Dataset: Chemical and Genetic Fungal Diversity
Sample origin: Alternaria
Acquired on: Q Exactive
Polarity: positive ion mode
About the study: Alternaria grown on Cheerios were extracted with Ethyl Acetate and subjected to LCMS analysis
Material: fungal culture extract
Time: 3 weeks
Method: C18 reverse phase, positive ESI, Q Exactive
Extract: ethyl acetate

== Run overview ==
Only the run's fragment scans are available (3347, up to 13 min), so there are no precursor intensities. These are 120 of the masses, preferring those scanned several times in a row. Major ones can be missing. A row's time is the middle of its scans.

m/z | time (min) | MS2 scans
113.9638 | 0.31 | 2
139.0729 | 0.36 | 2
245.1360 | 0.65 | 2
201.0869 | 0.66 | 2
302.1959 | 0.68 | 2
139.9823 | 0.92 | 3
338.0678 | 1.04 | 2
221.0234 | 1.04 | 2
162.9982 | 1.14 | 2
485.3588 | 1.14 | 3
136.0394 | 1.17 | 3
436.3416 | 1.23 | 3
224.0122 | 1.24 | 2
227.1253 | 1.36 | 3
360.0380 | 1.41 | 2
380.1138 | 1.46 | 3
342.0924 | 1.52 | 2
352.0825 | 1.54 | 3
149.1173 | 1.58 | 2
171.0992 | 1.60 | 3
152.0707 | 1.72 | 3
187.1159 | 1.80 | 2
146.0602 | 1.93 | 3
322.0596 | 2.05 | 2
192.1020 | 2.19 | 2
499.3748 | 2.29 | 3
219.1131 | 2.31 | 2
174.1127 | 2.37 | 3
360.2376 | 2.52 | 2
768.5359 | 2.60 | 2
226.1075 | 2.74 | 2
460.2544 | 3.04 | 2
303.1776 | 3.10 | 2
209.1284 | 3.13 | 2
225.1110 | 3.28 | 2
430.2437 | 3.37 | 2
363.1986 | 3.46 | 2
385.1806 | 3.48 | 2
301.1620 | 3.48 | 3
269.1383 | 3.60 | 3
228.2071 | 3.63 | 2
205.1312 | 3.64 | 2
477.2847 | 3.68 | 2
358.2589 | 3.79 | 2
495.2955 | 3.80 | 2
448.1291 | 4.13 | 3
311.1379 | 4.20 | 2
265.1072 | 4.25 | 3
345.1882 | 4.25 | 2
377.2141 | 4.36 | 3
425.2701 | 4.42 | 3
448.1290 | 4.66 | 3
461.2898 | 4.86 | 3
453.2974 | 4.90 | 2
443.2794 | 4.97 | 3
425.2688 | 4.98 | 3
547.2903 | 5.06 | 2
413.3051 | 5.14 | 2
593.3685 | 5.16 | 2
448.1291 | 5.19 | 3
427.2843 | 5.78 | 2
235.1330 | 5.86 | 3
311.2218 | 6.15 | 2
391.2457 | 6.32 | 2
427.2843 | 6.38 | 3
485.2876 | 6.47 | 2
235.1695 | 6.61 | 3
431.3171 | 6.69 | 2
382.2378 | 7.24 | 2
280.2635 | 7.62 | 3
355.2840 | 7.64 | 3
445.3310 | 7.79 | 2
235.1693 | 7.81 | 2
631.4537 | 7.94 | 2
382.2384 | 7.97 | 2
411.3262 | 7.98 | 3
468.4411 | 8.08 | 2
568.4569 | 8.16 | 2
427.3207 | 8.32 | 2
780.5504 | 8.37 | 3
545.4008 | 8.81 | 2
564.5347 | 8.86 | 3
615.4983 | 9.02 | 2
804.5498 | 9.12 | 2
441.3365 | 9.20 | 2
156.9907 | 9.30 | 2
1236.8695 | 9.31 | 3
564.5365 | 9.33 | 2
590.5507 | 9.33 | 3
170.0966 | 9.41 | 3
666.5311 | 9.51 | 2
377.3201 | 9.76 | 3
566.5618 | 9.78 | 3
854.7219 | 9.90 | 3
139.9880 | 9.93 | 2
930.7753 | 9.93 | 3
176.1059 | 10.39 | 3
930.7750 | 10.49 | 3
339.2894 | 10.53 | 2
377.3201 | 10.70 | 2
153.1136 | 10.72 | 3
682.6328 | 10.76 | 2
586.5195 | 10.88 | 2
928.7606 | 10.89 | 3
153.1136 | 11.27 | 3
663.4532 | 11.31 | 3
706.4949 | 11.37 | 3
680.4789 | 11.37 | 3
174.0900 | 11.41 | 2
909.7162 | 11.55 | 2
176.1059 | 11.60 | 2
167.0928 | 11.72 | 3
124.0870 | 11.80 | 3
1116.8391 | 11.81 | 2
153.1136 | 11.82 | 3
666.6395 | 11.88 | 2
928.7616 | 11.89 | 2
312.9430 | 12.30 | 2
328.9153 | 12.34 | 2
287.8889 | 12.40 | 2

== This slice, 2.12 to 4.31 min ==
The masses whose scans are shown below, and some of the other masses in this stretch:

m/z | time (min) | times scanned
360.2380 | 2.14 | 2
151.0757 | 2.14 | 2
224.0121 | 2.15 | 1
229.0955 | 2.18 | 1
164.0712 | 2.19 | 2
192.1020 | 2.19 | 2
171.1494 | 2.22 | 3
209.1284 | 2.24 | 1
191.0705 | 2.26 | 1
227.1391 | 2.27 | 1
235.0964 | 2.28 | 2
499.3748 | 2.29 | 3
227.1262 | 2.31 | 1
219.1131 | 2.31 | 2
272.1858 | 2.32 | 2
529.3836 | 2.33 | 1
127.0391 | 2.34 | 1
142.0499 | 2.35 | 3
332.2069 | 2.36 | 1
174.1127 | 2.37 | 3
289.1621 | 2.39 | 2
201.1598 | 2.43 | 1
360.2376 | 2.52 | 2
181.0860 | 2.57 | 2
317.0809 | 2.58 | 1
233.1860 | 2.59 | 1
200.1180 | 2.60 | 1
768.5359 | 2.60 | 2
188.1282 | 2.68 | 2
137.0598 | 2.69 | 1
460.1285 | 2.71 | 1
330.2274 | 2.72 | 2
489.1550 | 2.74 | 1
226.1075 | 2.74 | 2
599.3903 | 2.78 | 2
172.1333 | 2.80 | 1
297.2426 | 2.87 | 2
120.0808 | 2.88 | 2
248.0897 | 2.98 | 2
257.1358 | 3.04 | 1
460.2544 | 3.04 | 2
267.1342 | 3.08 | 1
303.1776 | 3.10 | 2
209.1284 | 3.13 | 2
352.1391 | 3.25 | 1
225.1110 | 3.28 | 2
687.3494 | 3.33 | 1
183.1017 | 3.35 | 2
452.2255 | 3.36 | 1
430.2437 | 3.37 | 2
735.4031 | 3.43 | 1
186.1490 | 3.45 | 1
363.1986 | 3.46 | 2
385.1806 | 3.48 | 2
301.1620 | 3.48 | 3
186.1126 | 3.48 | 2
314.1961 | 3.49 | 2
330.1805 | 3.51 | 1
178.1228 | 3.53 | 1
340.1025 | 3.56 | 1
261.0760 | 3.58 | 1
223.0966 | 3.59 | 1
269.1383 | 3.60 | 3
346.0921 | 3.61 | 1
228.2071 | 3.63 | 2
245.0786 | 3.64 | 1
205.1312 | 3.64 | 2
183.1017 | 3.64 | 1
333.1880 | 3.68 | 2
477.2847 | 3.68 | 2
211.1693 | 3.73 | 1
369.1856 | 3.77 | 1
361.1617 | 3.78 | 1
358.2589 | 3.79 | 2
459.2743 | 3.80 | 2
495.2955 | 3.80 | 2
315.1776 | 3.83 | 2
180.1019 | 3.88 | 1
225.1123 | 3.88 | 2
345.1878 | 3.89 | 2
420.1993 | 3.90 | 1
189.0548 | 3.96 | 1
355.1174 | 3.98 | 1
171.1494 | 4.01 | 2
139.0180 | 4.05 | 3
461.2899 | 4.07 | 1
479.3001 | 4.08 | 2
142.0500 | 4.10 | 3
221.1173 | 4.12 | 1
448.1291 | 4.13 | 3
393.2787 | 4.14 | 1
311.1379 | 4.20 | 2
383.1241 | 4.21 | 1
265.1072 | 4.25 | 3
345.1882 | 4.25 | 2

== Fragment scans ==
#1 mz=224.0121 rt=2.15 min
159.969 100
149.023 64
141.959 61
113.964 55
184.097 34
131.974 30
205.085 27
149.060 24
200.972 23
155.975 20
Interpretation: Reads as iron adduct ion (FeC7H10N3O2+). Confidence 0.88.

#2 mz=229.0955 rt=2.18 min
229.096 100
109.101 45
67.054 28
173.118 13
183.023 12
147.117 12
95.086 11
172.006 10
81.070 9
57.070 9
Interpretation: Fragments with one fitting formula: 109.101 C8H13+, 95.086 C7H11+, 81.070 C6H9+, 67.054 C5H7+, 57.070 C4H9+.

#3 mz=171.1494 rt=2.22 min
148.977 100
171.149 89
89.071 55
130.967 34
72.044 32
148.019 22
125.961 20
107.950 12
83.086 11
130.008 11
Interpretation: Best ion formula, uncertain: C9H19N2O+. Some main peaks are unassigned, so the spectrum may be mixed.

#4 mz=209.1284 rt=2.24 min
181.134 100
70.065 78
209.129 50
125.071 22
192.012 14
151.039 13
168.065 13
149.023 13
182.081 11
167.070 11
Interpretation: Best ion formula, uncertain: C11H17N2O2+. Confidence 0.81. Class: Carboxylic acids and derivatives.
Assigned peaks: 209.129 = C11H17N2O2+ (precursor); 181.134 = C10H17N2O+ (CO lost); 125.071 = C6H9N2O+ (C5H8O lost); 70.065 = C4H8N+ (C7H9NO2 lost)

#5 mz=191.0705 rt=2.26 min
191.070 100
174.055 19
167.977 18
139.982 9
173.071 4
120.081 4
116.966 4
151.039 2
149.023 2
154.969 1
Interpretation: Reads as calcium adduct ion (CaC5H15N2O3+). Confidence 0.59.

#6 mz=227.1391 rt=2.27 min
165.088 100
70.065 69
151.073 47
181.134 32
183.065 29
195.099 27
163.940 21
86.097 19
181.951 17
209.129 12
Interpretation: C11H19N2O3+; most likely C11H18N2O3 as [M+H]+. No structure assigned. Some main peaks are unassigned, so the spectrum may be mixed.

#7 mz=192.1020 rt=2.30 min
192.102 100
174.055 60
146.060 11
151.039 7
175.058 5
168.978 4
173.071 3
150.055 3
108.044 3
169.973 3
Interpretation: Best ion formula, uncertain: C11H14NO2+. A better scan would help confirm this.

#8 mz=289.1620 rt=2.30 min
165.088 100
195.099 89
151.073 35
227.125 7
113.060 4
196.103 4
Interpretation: C10H21N6O4+; most likely C10H20N6O4 as [M+H]+. No structure assigned. Confidence 0.94. Class: Organooxygen compounds.
Possible structures for C10H20N6O4 [M+H]+ (probability): COCN(CO)c1nc(N)nc(N(COC)COC)n1, p=50%; COCNc1nc(NCOC)nc(N(CO)COC)n1, p=13%; none of these, p=37%
Assigned peaks: 227.125 = C8H15N6O2+ (C2H6O2 lost); 195.099 = C7H11N6O+; 113.060 = C6H9O2+ (C4H12N6O2 lost)

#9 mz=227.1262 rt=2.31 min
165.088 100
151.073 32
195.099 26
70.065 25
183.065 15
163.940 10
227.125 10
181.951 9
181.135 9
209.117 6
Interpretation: Neutral losses: CH4O to 195.099. Fragments with one fitting formula: 70.065 C4H8N+. Often a marker: 70.065 (proline immonium); isomers are possible.

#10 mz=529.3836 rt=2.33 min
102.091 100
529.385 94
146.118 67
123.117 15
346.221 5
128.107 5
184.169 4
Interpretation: C28H53N2O7+; most likely C28H52N2O7 as [M+H]+. No structure assigned. Confidence 0.94.
Assigned peaks: 529.385 = C28H53N2O7+ (precursor); 184.169 = C11H22NO+; 146.118 = C7H16NO2+; 128.107 = C7H14NO+; 123.117 = C9H15+; 102.091 = C5H12NO+

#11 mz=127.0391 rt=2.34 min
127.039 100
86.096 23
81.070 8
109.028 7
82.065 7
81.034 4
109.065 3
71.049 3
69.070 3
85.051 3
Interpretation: Neutral losses: H2O to 109.028, CH2O2 to 81.034. Fragments with one fitting formula: 109.028 C6H5O2+, 81.034 C5H5O+, 71.049 C4H7O+.

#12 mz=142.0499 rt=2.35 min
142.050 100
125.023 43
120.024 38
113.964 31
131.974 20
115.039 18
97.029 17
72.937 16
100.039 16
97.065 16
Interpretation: Ion formula C6H8NO3+; adduct and structure open. A better scan would help confirm this.

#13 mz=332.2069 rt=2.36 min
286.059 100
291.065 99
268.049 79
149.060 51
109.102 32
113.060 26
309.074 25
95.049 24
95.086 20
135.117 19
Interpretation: Best ion formula, uncertain: C16H30NO6+. A better scan would help confirm this. Some main peaks are unassigned, so the spectrum may be mixed.

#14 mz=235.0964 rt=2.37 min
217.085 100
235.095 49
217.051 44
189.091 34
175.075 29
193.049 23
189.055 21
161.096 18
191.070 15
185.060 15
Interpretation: C13H15O4+; most likely C13H14O4 as [M+H]+. No structure assigned. Confidence 0.82.
Assigned peaks: 235.095 = C13H15O4+ (precursor); 217.085 = C13H13O3+ (H2O lost); 193.049 = C10H9O4+ (C3H6 lost); 191.070 = C11H11O3+ (C2H4O lost); 189.091 = C12H13O2+ (CH2O2 lost); 189.055 = C11H9O3+ (C2H6O lost); 185.060 = C12H9O2+; 175.075 = C11H11O2+ (C2H4O2 lost); 161.096 = C11H13O+ (C2H2O3 lost)

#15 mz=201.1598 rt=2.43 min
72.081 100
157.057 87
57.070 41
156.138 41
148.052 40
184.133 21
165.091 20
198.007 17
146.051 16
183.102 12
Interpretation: C10H21N2O2+; most likely C10H20N2O2 as [M+H]+. No structure assigned. Confidence 0.72.
Assigned peaks: 184.133 = C10H18NO2+ (NH3 lost); 156.138 = C9H18NO+ (CH3NO lost); 72.081 = C4H10N+ (C6H11NO2 lost); 57.070 = C4H9+ (C6H12N2O2 lost)

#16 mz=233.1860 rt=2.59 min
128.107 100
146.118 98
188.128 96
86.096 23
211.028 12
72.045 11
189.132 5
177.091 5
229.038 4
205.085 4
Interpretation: Ion formula C11H25N2O3+; adduct and structure open. Confidence 0.97.
Possible structures for C11H21NO3 [M+NH4]+ (probability): 7-(butanoylamino)heptanoic acid, CCCC(=O)NCCCCCCC(=O)O, p=18%; none of these, p=82%
Assigned peaks: 188.128 = C9H18NO3+ (C2H7N lost); 146.118 = C7H16NO2+ (C4H9NO lost); 128.107 = C7H14NO+ (C4H11NO2 lost); 86.096 = C5H12N+ (C6H13NO3 lost); 72.045 = C3H6NO+ (C8H19NO2 lost)

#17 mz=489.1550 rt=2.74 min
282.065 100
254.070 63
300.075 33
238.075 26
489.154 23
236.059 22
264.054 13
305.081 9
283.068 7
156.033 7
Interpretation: Formula only (level 4): ion C19H19F2N10O4+; adduct uncertain.
Assigned peaks: 489.154 = C19H19F2N10O4+ (precursor); 305.081 = C9H11F2N6O4+ (C10H8N4 lost); 300.075 = C11H7FN9O+ (C8H12FNO3 lost); 264.054 = C7H8F2N5O4+; 238.075 = C6H10F2N5O3+; 236.059 = C6H8F2N5O3+

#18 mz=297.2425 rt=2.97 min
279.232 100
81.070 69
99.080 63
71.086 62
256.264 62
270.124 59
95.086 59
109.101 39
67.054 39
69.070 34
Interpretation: C18H32O3, [M+H]+: FA 18:2;O or an isomer (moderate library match). The places of the oxygens and of any double bond are not determined.
Assigned peaks: 279.232 = C18H31O2+ (H2O lost); 109.101 = C8H13+ (C10H20O3 lost); 99.080 = C6H11O+ (C12H22O2 lost); 95.086 = C7H11+; 81.070 = C6H9+; 71.086 = C5H11+; 69.070 = C5H9+; 67.054 = C5H7+

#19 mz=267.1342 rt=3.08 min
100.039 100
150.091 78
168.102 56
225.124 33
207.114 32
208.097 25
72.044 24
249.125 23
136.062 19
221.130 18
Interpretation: C13H19N2O4+; most likely C13H18N2O4 as [M+H]+. No structure assigned. Confidence 0.79.
Assigned peaks: 225.124 = C11H17N2O3+ (C2H2O lost); 208.097 = C11H14NO3+ (C2H5NO lost); 207.114 = C11H15N2O2+ (C2H4O2 lost); 168.102 = C9H14NO2+ (C4H5NO2 lost); 150.091 = C9H12NO+ (C4H7NO3 lost); 100.039 = C4H6NO2+ (C9H13NO2 lost); 72.044 = C3H6NO+ (C10H13NO3 lost)

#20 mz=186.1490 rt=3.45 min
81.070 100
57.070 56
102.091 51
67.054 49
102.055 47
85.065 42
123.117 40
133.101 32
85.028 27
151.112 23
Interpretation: Ion formula C10H20NO2+; adduct and structure open. Confidence 1.00.
Assigned peaks: 151.112 = C10H15O+ (H2O + NH3 lost); 133.101 = C10H13+ (2 H2O + NH3 lost); 123.117 = C9H15+ (CH5NO2 lost); 85.065 = C5H9O+ (C5H11NO lost); 85.028 = C4H5O2+ (C6H15N lost); 81.070 = C6H9+ (C4H11NO2 lost); 67.054 = C5H7+ (C5H13NO2 lost); 57.070 = C4H9+ (C6H11NO2 lost)

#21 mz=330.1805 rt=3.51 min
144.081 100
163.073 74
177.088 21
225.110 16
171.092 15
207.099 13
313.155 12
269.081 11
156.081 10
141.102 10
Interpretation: Neutral losses: NH3 to 313.155. Fragments with one fitting formula: 171.092 C11H11N2+, 156.081 C11H10N+, 144.081 C10H10N+, 141.102 C7H13N2O+.

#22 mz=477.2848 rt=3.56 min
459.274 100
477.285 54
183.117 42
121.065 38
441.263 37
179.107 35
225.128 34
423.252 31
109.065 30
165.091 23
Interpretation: Ion formula C27H41O7+; adduct and structure open. Confidence 1.00. Class: Steroids and steroid derivatives.
Assigned peaks: 477.285 = C27H41O7+ (precursor); 459.274 = C27H39O6+ (H2O lost); 441.263 = C27H37O5+ (2 H2O lost); 423.252 = C27H35O4+ (3 H2O lost); 225.128 = C16H17O+; 183.117 = C14H15+; 179.107 = C11H15O2+; 165.091 = C10H13O2+; 121.065 = C8H9O+; 109.065 = C7H9O+

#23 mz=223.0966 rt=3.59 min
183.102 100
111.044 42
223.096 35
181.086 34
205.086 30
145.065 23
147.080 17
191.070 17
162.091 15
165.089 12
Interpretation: Ion formula C12H15O4+; adduct and structure open. Confidence 0.99.
Assigned peaks: 223.096 = C12H15O4+ (precursor); 205.086 = C12H13O3+ (H2O lost); 191.070 = C11H11O3+ (CH4O lost); 181.086 = C10H13O3+ (C2H2O lost); 147.080 = C10H11O+ (C2H4O3 lost); 145.065 = C10H9O+ (C2H6O3 lost); 111.044 = C6H7O2+ (C6H8O2 lost)

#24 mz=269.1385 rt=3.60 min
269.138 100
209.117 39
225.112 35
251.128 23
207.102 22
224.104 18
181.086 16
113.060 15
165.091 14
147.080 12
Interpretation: Ion formula C14H21O5+; adduct and structure open. Confidence 1.00.
Assigned peaks: 269.138 = C14H21O5+ (precursor); 251.128 = C14H19O4+ (H2O lost); 225.112 = C12H17O4+ (C2H4O lost); 224.104 = C12H16O4+•; 209.117 = C12H17O3+ (C2H4O2 lost); 207.102 = C12H15O3+ (C2H6O2 lost); 181.086 = C10H13O3+ (C4H8O2 lost); 165.091 = C10H13O2+ (C4H8O3 lost); 147.080 = C10H11O+ (C4H10O4 lost); 113.060 = C6H9O2+ (C8H12O3 lost)

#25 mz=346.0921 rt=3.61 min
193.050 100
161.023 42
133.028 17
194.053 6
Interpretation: Ion formula C17H16NO7+; adduct and structure open. Confidence 1.00.
Assigned peaks: 193.050 = C10H9O4+ (C7H7NO3 lost); 161.023 = C9H5O3+ (C8H11NO4 lost); 133.028 = C8H5O2+

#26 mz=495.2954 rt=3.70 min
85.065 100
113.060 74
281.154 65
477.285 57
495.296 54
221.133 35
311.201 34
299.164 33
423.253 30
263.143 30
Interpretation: C27H43O8+; most likely C27H42O8 as [M+H]+. No structure assigned. Confidence 0.93.
Assigned peaks: 495.296 = C27H43O8+ (precursor); 477.285 = C27H41O7+ (H2O lost); 423.253 = C27H35O4+; 263.143 = C19H19O+; 221.133 = C17H17+; 113.060 = C6H9O2+; 85.065 = C5H9O+

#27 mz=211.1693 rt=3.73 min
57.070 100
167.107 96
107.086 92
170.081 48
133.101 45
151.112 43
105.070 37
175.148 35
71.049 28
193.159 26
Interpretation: The ion is best explained as C13H23O2+.
Assigned peaks: 193.159 = C13H21O+ (H2O lost); 175.148 = C13H19+ (2 H2O lost); 167.107 = C10H15O2+ (C3H8 lost); 151.112 = C10H15O+ (C3H8O lost); 133.101 = C10H13+; 107.086 = C8H11+ (C5H12O2 lost); 105.070 = C8H9+; 71.049 = C4H7O+ (C9H16O lost); 57.070 = C4H9+ (C9H14O2 lost)

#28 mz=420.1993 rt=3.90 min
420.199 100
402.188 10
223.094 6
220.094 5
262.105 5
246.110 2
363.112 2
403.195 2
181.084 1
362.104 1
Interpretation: C20H31NNaO7+; most likely C20H31NO7 as [M+Na]+. No structure assigned. Confidence 0.82.
Assigned peaks: 420.199 = C20H31NNaO7+ (precursor); 403.195 = C20H30NNaO6+•; 402.188 = C20H29NNaO6+ (H2O lost); 262.105 = C12H17NNaO4+ (C8H14O3 lost); 246.110 = C12H17NNaO3+ (C8H14O4 lost); 223.094 = C10H16NaO4+ (C10H15NO3 lost); 220.094 = C10H15NNaO3+; 181.084 = C8H14NaO3+

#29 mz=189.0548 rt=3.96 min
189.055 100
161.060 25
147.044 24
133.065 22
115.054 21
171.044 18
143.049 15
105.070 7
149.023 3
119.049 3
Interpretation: Ion formula C11H9O3+; adduct and structure open. Confidence 1.00.
Assigned peaks: 189.055 = C11H9O3+ (precursor); 171.044 = C11H7O2+ (H2O lost); 161.060 = C10H9O2+ (CO lost); 149.023 = C8H5O3+ (C3H4 lost); 147.044 = C9H7O2+ (C2H2O lost); 143.049 = C10H7O+ (CH2O2 lost); 133.065 = C9H9O+ (C2O2 lost); 119.049 = C8H7O+ (C3H2O2 lost); 115.054 = C9H7+ (C2H2O3 lost); 105.070 = C8H9+ (C3O3 lost)

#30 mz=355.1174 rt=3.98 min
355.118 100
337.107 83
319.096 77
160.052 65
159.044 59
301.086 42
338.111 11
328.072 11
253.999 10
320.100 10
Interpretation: Ion formula C20H19O6+; adduct and structure open. Confidence 0.94.
Assigned peaks: 355.118 = C20H19O6+ (precursor); 337.107 = C20H17O5+ (H2O lost); 319.096 = C20H15O4+ (2 H2O lost); 301.086 = C20H13O3+ (3 H2O lost); 160.052 = C10H8O2+•; 159.044 = C10H7O2+ (C10H12O4 lost)

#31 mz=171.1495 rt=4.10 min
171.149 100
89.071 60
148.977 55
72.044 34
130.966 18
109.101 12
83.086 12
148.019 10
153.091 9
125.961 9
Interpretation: Ion formula C9H19N2O+; adduct and structure open. Confidence 0.96.
Possible structures for C9H18N2O [M+H]+ (probability): 3-Cyclohexyl-1,1-dimethylurea, CN(C)C(=O)NC1CCCCC1, p=18%; none of these, p=82%
Assigned peaks: 171.149 = C9H19N2O+ (precursor); 109.101 = C8H13+ (CH6N2O lost); 89.071 = C3H9N2O+ (C6H10 lost); 83.086 = C6H11+ (C3H8N2O lost); 72.044 = C3H6NO+ (C6H13N lost)

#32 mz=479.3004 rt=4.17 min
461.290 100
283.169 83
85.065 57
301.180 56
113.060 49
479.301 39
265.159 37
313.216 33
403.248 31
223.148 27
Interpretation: C27H43O7+; most likely C27H42O7 as [M+H]+. No structure assigned. Confidence 0.94. Class: Steroids and steroid derivatives.
Assigned peaks: 479.301 = C27H43O7+ (precursor); 461.290 = C27H41O6+ (H2O lost); 403.248 = C24H35O5+ (C3H8O2 lost); 313.216 = C21H29O2+ (C6H14O5 lost); 301.180 = C19H25O3+ (C8H18O4 lost); 223.148 = C17H19+; 113.060 = C6H9O2+; 85.065 = C5H9O+

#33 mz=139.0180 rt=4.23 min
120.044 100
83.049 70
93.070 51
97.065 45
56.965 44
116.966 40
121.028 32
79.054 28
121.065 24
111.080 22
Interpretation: Reads as calcium adduct ion (CaC4H7N2O+). A better scan would help confirm this. Confidence 0.77.

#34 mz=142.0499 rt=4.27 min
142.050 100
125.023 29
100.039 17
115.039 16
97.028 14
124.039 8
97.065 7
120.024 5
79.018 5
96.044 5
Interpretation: Ion formula C6H8NO3+; adduct and structure open. Confidence 0.99.
Assigned peaks: 142.050 = C6H8NO3+ (precursor); 125.023 = C6H5O3+ (NH3 lost); 124.039 = C6H6NO2+ (H2O lost); 115.039 = C5H7O3+ (HCN lost); 100.039 = C4H6NO2+ (C2H2O lost); 97.028 = C5H5O2+ (CH3NO lost); 96.044 = C5H6NO+ (CH2O2 lost); 79.018 = C5H3O+ (CH5NO2 lost)

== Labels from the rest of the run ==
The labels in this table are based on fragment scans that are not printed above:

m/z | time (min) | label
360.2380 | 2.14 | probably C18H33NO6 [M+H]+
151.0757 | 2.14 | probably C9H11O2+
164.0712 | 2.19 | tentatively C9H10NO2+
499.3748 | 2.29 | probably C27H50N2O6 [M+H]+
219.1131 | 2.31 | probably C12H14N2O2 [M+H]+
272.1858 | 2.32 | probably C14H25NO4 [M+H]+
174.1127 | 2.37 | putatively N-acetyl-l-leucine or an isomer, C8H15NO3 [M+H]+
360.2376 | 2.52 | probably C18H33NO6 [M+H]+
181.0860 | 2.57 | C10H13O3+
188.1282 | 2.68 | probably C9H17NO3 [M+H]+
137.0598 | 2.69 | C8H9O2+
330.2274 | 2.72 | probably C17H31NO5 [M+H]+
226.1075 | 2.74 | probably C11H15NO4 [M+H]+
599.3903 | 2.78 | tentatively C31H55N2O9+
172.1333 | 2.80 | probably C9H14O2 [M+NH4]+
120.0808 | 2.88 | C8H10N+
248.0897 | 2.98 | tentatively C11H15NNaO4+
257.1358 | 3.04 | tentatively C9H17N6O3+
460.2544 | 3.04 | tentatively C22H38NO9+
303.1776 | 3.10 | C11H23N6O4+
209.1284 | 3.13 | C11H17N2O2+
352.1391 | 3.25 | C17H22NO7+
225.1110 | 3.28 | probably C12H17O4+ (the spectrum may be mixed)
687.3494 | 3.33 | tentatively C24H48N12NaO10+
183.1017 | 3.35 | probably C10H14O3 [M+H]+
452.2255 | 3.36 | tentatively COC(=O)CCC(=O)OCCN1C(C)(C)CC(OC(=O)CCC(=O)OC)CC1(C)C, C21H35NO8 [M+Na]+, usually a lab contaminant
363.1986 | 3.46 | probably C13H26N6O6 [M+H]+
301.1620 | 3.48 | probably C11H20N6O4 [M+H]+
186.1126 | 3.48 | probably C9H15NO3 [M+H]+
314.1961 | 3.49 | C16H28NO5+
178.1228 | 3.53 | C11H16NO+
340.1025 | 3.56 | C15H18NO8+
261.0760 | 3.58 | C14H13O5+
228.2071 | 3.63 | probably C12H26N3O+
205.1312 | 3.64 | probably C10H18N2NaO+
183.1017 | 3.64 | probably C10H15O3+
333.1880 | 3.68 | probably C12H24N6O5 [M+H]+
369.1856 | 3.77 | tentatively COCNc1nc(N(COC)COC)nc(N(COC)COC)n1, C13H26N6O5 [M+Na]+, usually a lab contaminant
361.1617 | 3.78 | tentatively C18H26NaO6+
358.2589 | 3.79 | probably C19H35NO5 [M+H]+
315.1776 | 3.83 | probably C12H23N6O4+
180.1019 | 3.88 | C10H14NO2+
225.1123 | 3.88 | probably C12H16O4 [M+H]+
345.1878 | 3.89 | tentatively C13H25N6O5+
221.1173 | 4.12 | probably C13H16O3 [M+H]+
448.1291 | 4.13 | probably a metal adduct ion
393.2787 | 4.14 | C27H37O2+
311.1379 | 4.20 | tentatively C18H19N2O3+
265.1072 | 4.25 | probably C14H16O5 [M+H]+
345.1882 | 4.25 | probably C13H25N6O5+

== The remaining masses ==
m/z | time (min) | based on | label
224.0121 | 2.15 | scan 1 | probably an iron adduct ion
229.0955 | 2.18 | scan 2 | unknown
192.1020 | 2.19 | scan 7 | tentatively C11H14NO2+
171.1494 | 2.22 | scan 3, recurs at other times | tentatively C9H19N2O+ (the spectrum may be mixed) (perhaps background, or a peak's tail)
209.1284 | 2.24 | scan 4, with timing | probably [M+H-H2O]+ of the molecule that gives 227.1391 (C11H18N2O3)
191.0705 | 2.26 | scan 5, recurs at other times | probably a calcium adduct ion (perhaps background, or a peak's tail)
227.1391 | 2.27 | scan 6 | probably C11H18N2O3 [M+H]+ (the spectrum may be mixed)
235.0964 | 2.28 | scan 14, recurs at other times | probably C13H14O4 [M+H]+ (perhaps background, or a peak's tail)
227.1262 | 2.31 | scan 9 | unknown
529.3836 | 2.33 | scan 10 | probably C28H52N2O7 [M+H]+
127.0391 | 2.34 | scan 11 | unknown
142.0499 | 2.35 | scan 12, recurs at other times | probably C6H8NO3+ (perhaps background, or a peak's tail)
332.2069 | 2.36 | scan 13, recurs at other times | tentatively C16H30NO6+ (the spectrum may be mixed) (perhaps background, or a peak's tail)
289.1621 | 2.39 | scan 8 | probably C10H20N6O4 [M+H]+
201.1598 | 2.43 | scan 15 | probably C10H20N2O2 [M+H]+
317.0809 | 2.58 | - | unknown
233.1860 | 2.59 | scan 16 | C11H25N2O3+
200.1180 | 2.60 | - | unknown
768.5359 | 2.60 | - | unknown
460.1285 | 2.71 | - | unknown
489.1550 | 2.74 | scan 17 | C19H19F2N10O4+
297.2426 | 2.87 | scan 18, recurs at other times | tentatively FA 18:2;O or an isomer, C18H32O3 [M+H]+ (perhaps background, or a peak's tail)
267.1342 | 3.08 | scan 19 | probably C13H18N2O4 [M+H]+
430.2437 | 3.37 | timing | probably [M+H]+ of the molecule that gives 452.2255 (C21H35NO8), usually a lab contaminant
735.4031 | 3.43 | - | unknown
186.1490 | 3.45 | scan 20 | C10H20NO2+
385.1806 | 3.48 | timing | probably [M+Na]+ of the molecule that gives 363.1986 (C13H26N6O6)
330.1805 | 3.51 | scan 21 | unknown
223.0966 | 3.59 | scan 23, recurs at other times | C12H15O4+ (perhaps background, or a peak's tail)
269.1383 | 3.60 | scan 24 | C14H21O5+
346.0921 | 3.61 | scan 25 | C17H16NO7+
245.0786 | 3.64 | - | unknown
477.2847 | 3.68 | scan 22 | C27H41O7+
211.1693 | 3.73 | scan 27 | C13H23O2+
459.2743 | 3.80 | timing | probably [M+H-2H2O]+ of the molecule that gives 495.2955 (C27H42O8)
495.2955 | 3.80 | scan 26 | probably C27H42O8 [M+H]+
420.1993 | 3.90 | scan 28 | probably C20H31NO7 [M+Na]+
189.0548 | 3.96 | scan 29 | C11H9O3+
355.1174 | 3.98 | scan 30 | C20H19O6+
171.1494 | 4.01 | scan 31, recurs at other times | C9H19N2O+ (perhaps background, or a peak's tail)
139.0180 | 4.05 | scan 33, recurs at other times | probably a calcium adduct ion (perhaps background, or a peak's tail)
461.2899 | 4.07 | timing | probably [M+H-H2O]+ of the molecule that gives 479.3001 (C27H42O7)
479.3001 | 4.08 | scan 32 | probably C27H42O7 [M+H]+
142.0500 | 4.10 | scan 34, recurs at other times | C6H8NO3+ (perhaps background, or a peak's tail)
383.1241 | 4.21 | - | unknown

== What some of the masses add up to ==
- At 2.27 min, 2 masses probably come from one molecule, C11H18N2O3: 227.1391 [M+H]+ and 209.1284 [M+H-H2O]+.
- At 3.36 min, 2 masses probably come from one molecule, tentatively COC(=O)CCC(=O)OCCN1C(C)(C)CC(OC(=O)CCC(=O)OC)CC1(C)C (C21H35NO8), usually a lab contaminant: 452.2255 [M+Na]+ and 430.2437 [M+H]+.
- At 3.46 min, 2 masses probably come from one molecule, C13H26N6O6: 363.1986 [M+H]+ and 385.1806 [M+Na]+.
- At 3.80 min, 2 masses probably come from one molecule, C27H42O8: 495.2955 [M+H]+ and 459.2743 [M+H-2H2O]+.
- At 4.08 min, 2 masses probably come from one molecule, C27H42O7: 479.3001 [M+H]+ and 461.2899 [M+H-H2O]+.